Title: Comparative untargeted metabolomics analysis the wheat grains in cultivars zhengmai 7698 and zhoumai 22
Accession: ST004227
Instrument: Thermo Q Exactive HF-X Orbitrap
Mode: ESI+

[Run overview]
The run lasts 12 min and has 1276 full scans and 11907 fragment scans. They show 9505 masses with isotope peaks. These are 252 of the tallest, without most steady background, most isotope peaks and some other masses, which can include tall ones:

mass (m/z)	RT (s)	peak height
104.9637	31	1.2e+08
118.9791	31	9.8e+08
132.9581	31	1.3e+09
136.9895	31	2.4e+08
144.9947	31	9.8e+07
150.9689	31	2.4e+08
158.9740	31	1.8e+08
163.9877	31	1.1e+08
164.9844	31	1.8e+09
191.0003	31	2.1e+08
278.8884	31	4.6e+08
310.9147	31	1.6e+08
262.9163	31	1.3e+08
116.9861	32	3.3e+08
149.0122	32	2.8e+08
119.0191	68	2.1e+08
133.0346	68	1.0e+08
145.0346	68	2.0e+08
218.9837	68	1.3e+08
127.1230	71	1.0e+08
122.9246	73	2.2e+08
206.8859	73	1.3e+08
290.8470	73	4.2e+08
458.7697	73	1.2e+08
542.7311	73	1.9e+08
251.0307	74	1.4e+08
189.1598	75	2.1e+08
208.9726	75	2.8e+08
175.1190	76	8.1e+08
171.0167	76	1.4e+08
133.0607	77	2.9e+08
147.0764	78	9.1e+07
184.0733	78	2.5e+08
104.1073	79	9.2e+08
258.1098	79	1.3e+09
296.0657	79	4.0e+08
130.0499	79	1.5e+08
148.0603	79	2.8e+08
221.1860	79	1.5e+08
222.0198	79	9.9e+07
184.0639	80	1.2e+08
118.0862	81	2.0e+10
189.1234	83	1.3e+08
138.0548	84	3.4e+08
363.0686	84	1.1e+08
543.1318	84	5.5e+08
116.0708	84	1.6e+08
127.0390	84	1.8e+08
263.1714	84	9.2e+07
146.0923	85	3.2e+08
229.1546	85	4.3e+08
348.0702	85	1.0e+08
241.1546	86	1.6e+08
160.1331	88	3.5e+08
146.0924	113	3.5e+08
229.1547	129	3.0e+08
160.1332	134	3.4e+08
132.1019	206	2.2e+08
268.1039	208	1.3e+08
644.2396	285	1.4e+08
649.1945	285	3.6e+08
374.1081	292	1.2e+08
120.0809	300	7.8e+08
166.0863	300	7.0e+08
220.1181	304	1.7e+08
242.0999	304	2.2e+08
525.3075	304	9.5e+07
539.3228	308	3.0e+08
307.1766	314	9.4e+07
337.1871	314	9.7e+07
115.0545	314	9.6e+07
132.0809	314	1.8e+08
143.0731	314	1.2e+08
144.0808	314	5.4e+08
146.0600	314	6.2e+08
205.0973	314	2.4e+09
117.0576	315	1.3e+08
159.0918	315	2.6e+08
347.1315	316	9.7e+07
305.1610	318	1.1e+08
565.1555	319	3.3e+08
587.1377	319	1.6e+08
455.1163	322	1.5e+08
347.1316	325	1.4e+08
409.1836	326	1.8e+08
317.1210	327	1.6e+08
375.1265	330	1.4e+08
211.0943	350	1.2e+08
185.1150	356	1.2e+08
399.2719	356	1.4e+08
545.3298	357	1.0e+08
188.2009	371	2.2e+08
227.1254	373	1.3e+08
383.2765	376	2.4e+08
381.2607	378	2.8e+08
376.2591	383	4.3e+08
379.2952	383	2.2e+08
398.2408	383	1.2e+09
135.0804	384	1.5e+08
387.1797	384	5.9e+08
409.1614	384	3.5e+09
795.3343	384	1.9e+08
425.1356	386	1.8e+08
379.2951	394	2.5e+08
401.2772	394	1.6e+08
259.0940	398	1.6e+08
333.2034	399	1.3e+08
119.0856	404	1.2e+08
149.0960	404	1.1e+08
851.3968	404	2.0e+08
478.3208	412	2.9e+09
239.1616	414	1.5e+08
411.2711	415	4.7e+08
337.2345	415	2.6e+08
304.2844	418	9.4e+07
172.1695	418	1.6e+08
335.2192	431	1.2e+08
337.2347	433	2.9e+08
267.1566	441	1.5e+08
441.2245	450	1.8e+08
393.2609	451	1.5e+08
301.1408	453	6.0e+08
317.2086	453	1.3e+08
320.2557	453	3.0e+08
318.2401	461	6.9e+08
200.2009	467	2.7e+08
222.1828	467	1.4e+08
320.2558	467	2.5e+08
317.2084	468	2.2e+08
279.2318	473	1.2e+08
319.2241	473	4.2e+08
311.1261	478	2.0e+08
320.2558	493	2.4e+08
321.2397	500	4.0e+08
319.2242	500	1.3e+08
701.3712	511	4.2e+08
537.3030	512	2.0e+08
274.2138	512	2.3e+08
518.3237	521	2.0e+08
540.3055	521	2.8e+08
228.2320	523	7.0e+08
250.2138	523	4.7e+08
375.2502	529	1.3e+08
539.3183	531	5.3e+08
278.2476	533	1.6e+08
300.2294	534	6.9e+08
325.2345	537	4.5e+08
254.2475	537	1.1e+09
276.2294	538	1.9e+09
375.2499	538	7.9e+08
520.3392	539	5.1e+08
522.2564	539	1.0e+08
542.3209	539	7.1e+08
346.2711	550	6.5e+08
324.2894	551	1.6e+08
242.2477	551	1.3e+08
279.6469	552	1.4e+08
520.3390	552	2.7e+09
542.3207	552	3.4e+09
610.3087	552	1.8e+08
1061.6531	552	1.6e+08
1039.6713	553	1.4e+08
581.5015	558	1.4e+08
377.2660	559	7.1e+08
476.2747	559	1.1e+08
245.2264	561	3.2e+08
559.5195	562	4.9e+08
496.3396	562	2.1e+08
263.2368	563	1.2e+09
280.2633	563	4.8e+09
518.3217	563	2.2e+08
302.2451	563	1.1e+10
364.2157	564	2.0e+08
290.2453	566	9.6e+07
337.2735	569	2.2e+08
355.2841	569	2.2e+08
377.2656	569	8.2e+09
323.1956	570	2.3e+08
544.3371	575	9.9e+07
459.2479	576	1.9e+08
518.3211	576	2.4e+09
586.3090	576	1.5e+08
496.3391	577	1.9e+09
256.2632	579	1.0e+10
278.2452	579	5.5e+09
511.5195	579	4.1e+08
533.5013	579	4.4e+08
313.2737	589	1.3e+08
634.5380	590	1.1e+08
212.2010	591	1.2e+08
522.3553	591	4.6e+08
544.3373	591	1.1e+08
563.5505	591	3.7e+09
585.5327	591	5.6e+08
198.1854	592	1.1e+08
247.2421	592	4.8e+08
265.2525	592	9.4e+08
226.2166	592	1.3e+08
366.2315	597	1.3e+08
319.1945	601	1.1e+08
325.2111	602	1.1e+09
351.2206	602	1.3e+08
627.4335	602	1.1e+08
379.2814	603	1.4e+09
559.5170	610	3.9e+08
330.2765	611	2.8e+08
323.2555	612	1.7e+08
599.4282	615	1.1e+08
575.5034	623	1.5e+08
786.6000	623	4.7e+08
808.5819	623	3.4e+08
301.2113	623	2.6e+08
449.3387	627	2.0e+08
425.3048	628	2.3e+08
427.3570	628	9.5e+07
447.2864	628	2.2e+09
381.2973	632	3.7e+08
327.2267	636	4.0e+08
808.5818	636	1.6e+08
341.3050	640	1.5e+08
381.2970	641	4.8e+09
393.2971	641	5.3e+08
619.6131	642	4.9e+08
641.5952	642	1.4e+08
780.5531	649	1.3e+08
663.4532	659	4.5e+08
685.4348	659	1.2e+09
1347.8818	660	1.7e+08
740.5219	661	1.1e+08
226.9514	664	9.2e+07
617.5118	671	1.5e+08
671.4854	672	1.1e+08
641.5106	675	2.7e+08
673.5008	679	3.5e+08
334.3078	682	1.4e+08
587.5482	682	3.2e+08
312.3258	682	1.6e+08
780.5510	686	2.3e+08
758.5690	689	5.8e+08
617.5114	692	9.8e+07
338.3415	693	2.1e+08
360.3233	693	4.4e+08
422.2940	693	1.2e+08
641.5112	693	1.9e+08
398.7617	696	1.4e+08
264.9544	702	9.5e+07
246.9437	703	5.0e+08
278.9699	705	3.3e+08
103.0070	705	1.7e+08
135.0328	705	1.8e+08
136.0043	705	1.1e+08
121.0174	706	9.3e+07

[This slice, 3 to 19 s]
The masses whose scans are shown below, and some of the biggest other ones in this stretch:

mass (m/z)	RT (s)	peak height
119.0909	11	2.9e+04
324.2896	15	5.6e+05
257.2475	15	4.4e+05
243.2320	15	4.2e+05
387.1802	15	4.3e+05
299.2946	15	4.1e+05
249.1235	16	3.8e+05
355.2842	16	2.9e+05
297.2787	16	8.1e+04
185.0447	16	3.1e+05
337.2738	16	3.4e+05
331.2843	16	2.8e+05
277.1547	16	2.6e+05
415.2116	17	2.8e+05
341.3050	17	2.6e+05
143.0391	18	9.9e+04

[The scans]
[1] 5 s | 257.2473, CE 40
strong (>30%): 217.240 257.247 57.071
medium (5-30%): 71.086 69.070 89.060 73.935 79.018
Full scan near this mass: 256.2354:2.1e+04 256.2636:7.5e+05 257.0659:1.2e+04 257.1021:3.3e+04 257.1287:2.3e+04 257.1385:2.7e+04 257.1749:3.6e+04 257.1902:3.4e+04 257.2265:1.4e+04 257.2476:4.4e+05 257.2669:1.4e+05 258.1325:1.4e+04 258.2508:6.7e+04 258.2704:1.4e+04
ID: Ion formula C16H33O2+; adduct and structure open.

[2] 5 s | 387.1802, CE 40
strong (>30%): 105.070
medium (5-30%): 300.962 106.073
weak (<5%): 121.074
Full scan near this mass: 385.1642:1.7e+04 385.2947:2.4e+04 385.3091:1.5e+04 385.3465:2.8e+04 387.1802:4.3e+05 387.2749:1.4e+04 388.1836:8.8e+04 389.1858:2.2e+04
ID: Best ion formula, uncertain: C22H27O6+. A better scan would help confirm this.
Peak formulas, by exact mass:
  105.070 C8H9+
Structure candidates for C22H26O6 [M+H]+, most likely first:
  Cc1ccc(C2OC3COC(c4ccc(C)cc4)OC3C(C(O)CO)O2)cc1: 0.29
  not listed: 0.71

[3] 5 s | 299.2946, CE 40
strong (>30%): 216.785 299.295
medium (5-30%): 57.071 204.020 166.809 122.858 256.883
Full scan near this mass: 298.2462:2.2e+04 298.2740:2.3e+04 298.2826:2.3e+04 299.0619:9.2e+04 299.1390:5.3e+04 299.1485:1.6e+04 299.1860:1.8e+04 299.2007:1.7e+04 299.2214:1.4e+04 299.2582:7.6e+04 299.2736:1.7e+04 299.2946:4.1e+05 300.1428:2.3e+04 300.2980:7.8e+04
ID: Best ion formula, uncertain: C19H39O2+.

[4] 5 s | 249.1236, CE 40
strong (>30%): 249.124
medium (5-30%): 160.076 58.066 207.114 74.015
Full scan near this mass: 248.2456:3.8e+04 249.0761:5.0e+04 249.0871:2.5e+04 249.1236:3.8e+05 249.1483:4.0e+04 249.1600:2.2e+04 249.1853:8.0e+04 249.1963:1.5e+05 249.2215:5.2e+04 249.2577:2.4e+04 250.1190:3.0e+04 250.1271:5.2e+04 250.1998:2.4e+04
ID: Best ion formula, uncertain: C13H17N2O3+. The spectrum may be mixed.
Peak formulas, by exact mass:
  58.066 C3H8N+ loss of C10H9NO3
  160.076 C10H10NO+ loss of C3H7NO2
  207.114 C11H15N2O2+ loss of C2H2O
  249.124 precursor
Structure candidates for C13H16N2O3 [M+H]+, most likely first:
  Indorenate, COC(=O)C(CN)c1c[nH]c2ccc(OC)cc12: 0.20
  O=COCN1CC2CC(C1)c1cccc(=O)n1C2: 0.03
  not listed: 0.77

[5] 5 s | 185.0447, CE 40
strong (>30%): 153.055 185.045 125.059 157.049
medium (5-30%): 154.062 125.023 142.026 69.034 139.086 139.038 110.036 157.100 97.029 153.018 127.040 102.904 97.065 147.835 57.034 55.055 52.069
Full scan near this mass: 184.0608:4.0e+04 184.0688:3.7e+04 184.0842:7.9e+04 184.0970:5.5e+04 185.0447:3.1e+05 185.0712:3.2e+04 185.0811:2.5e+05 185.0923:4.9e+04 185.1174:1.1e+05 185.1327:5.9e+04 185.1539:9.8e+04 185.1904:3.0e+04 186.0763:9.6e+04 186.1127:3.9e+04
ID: Ion C8H9O5+, likely [M+H]+ of C8H8O5; structure open. The spectrum may be mixed.
Peak formulas, by exact mass:
  55.055 C4H7+ loss of C4H2O5
  57.034 C3H5O+ loss of C5H4O4
  69.034 C4H5O+ loss of C4H4O4
  97.029 C5H5O2+ loss of C3H4O3
  97.065 C6H9O+ loss of C2O4
  110.036 C6H6O2+•
  125.023 C6H5O3+ loss of C2H4O2
  127.040 C6H7O3+ loss of C2H2O2
  142.026 C6H6O4+•
  153.018 C7H5O4+ loss of CH4O
  157.049 C7H9O4+ loss of CO
  185.045 precursor
Structure candidates for C8H8O5 [M+H]+, most likely first:
  2-hydroxy-3,5-dimethoxycyclohexa-2,5-diene-1,4-dione, COC1=CC(=O)C(O)=C(OC)C1=O: 0.36
  COC1=C(C)C(=O)C(O)=C(O)C1=O: 0.06
  Spinulosin, COC1=C(O)C(=O)C(C)=C(O)C1=O: 0.04
  not listed: 0.54

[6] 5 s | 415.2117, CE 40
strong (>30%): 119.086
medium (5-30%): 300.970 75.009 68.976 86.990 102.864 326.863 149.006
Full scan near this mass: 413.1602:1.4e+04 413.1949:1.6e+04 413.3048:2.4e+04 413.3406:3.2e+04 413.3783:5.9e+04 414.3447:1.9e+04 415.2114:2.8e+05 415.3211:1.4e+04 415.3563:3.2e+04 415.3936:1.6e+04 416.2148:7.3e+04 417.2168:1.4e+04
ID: [M+H-H2O]+ of C24H32O7; best candidate, uncertain: Schizandrin, COc1cc2c(c(OC)c1OC)-c1c(cc(OC)c(OC)c1OC)CC(C)(O)C(C)C2.
Peak formulas, by exact mass:
  119.086 C9H11+
Structure candidates, most likely first:
  Schizandrin, COc1cc2c(c(OC)c1OC)-c1c(cc(OC)c(OC)c1OC)CC(C)(O)C(C)C2 as [M+H-H2O]+: 0.52
  Dimethyldibenzylidene sorbitol, Cc1ccc(C2OC3COC(c4ccc(C)c(C)c4)OC3C(C(O)CO)O2)cc1C as [M+H]+: 0.05
  not listed: 0.43

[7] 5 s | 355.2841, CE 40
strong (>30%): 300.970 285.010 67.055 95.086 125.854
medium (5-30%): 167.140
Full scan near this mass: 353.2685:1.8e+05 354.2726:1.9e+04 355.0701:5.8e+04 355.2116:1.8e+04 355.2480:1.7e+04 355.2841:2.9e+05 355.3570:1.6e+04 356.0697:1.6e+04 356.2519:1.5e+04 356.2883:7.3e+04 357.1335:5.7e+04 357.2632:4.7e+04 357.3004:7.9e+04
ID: Ion formula C21H39O4+; adduct and structure open. A better scan would help confirm this. Some main peaks are unassigned, so the spectrum may be mixed.

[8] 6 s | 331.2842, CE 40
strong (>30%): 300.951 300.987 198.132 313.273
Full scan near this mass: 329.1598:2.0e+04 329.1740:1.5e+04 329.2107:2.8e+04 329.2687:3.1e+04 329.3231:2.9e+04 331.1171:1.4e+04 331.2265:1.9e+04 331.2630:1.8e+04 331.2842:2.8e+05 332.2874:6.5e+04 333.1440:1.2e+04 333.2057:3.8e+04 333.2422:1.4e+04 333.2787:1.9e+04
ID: Ion formula C19H39O4+; adduct and structure open. This ion alone may not settle the call. Some main peaks are unassigned, so the spectrum may be mixed.

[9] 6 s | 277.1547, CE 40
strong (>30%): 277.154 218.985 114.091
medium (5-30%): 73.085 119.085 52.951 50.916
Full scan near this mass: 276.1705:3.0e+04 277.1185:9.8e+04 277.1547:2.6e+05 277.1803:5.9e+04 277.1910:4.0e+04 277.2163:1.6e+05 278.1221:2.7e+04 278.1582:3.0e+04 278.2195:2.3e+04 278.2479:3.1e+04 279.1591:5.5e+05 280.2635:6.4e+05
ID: Best ion formula, uncertain: C15H21N2O3+. A better scan would help confirm this. The spectrum may be mixed.

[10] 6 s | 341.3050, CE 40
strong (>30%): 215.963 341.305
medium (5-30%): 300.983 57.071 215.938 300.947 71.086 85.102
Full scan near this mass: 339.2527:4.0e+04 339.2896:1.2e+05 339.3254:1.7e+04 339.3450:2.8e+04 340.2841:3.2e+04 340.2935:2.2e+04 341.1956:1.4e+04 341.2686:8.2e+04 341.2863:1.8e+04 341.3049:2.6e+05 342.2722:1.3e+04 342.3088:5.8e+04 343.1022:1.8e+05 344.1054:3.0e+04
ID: Best ion formula, uncertain: C21H41O3+. Some main peaks are unassigned, so the spectrum may be mixed.

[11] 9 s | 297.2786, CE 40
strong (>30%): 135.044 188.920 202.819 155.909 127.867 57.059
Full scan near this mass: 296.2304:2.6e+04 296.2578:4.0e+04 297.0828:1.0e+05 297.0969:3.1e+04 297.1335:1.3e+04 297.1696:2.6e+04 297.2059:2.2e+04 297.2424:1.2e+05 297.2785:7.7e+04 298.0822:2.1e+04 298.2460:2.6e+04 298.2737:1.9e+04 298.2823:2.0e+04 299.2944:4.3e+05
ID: Best ion formula, uncertain: C19H37O2+. Some main peaks are unassigned, so the spectrum may be mixed. The spectrum may be mixed.

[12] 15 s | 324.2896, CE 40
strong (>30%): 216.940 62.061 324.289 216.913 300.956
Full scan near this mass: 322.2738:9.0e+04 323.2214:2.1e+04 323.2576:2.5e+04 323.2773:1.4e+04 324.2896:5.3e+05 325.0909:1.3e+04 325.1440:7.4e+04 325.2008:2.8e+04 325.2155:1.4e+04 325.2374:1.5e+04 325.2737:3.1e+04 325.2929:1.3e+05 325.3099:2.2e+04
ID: Ion formula C20H38NO2+; adduct and structure open. Some main peaks are unassigned, so the spectrum may be mixed.

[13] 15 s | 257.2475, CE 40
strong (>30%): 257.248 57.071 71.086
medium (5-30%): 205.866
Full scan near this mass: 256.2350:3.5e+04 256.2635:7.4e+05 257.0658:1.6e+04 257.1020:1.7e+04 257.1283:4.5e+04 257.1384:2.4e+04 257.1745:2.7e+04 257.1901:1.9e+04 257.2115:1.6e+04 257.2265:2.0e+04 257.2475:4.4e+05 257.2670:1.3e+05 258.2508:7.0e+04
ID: Ion formula C16H33O2+; adduct and structure open.
Peak formulas, by exact mass:
  57.071 C4H9+
  71.086 C5H11+ loss of C11H22O2
  257.248 precursor

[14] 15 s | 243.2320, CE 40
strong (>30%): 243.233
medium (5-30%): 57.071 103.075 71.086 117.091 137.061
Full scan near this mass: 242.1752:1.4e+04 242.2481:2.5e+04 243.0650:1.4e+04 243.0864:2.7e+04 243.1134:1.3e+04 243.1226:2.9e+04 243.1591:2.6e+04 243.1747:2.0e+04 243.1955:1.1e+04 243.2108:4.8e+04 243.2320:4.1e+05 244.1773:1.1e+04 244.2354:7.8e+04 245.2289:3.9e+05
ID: Ion C15H31O2+, likely [M+H]+ of C15H30O2; structure open.
Peak formulas, by exact mass:
  57.071 C4H9+ loss of C11H22O2
  71.086 C5H11+ loss of C10H20O2
  103.075 C5H11O2+ loss of C10H20
  117.091 C6H13O2+ loss of C9H18
  243.233 precursor
Structure candidates for C15H30O2 [M+H]+, most likely first:
  Methyl tetradecanoate, CCCCCCCCCCCCCC(=O)OC: 0.41
  8-methylnonyl 3-methylbutanoate, CC(C)CCCCCCCOC(=O)CC(C)C: 0.09
  8-methylnonyl 2-methylbutanoate, CCC(C)C(=O)OCCCCCCCC(C)C: 0.04
  not listed: 0.46

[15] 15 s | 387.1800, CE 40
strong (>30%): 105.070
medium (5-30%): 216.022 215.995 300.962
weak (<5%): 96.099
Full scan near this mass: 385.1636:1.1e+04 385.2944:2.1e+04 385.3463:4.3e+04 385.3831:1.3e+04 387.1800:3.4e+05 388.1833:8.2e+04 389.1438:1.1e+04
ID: Ion C22H27O6+, likely [M+H]+ of C22H26O6; structure open. A better scan would help confirm this.
Peak formulas, by exact mass:
  105.070 C8H9+
Structure candidates for C22H26O6 [M+H]+, most likely first:
  Cc1ccc(C2OC3COC(c4ccc(C)cc4)OC3C(C(O)CO)O2)cc1: 0.40
  not listed: 0.60

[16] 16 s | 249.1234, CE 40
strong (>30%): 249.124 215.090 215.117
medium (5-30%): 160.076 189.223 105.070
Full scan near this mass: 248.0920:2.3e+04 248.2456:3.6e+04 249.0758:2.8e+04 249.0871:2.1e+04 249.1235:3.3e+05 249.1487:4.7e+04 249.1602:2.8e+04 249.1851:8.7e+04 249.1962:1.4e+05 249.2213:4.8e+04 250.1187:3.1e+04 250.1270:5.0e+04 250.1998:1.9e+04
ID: Ion formula C13H17N2O3+; adduct and structure open. A better scan would help confirm this. The spectrum may be mixed.

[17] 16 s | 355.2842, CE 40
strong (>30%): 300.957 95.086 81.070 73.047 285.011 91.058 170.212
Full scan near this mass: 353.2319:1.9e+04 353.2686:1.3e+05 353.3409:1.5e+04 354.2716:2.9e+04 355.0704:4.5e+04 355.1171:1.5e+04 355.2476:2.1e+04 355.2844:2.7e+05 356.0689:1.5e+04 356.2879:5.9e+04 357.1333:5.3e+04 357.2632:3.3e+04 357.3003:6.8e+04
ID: Best ion formula, uncertain: C21H39O4+. Some main peaks are unassigned, so the spectrum may be mixed.

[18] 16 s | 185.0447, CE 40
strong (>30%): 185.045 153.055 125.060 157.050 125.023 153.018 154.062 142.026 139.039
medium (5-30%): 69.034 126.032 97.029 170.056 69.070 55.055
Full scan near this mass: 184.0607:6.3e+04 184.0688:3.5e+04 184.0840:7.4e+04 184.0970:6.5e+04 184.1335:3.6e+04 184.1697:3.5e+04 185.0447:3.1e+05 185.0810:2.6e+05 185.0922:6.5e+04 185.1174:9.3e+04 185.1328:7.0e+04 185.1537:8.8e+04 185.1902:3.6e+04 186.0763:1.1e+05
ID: Ion C8H9O5+, likely [M+H]+ of C8H8O5; structure open. The spectrum may be mixed.
Peak formulas, by exact mass:
  55.055 C4H7+ loss of C4H2O5
  69.034 C4H5O+ loss of C4H4O4
  69.070 C5H9+ loss of C3O5
  97.029 C5H5O2+ loss of C3H4O3
  125.023 C6H5O3+ loss of C2H4O2
  126.032 C6H6O3+•
  139.039 C7H7O3+ loss of CH2O2
  142.026 C6H6O4+•
  153.018 C7H5O4+ loss of CH4O
  157.050 C7H9O4+ loss of CO
  185.045 precursor
Structure candidates for C8H8O5 [M+H]+, most likely first:
  2-hydroxy-3,5-dimethoxycyclohexa-2,5-diene-1,4-dione, COC1=CC(=O)C(O)=C(OC)C1=O: 0.36
  COC1=C(C)C(=O)C(O)=C(O)C1=O: 0.06
  Spinulosin, COC1=C(O)C(=O)C(C)=C(O)C1=O: 0.04
  not listed: 0.54

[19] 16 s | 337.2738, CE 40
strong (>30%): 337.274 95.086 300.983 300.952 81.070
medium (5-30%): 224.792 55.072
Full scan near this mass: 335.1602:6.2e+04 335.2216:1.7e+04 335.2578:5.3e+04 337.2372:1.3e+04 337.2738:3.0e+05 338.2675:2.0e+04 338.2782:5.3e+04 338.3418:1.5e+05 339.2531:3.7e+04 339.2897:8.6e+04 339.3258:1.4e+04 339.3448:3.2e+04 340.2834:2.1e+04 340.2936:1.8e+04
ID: [M+H]+ of C21H36O3; best candidate, uncertain: Pregnanetriol, CC(O)C1(O)CCC2C3CCC4CC(O)CCC4(C)C3CCC21C.

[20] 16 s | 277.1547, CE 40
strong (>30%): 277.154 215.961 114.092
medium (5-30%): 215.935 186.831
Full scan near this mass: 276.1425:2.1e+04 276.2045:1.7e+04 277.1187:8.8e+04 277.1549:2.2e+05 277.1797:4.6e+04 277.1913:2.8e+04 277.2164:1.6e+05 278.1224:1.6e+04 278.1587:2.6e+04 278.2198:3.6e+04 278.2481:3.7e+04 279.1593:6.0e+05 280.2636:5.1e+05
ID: Best ion formula, uncertain: C15H21N2O3+. A better scan would help confirm this. The spectrum may be mixed.

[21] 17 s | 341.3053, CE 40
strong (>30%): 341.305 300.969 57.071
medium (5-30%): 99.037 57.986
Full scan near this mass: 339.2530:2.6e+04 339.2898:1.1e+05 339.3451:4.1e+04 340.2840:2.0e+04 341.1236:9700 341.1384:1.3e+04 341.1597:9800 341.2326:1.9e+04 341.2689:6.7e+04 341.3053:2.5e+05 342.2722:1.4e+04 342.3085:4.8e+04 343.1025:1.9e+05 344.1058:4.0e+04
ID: Best ion formula, uncertain: C21H41O3+.

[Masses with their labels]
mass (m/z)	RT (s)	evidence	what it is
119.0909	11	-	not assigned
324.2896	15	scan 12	probably C20H38NO2+ (the spectrum may be mixed)
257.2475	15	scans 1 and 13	probably C16H33O2+
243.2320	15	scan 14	probably C15H30O2 [M+H]+
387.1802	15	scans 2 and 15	probably C22H26O6 [M+H]+
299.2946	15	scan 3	tentatively C19H39O2+
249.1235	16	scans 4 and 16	tentatively C13H17N2O3+ (the spectrum may be mixed)
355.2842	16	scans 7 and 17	probably C21H39O4+ (the spectrum may be mixed)
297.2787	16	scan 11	tentatively C19H37O2+ (the spectrum may be mixed)
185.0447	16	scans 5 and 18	probably C8H8O5 [M+H]+ (the spectrum may be mixed)
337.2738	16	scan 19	tentatively Pregnanetriol, C21H36O3 [M+H]+
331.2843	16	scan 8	probably C19H39O4+ (the spectrum may be mixed)
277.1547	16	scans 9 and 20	tentatively C15H21N2O3+ (the spectrum may be mixed)
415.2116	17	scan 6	tentatively Schizandrin, C24H32O7 [M+H-H2O]+
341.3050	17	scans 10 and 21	tentatively C21H41O3+ (the spectrum may be mixed)
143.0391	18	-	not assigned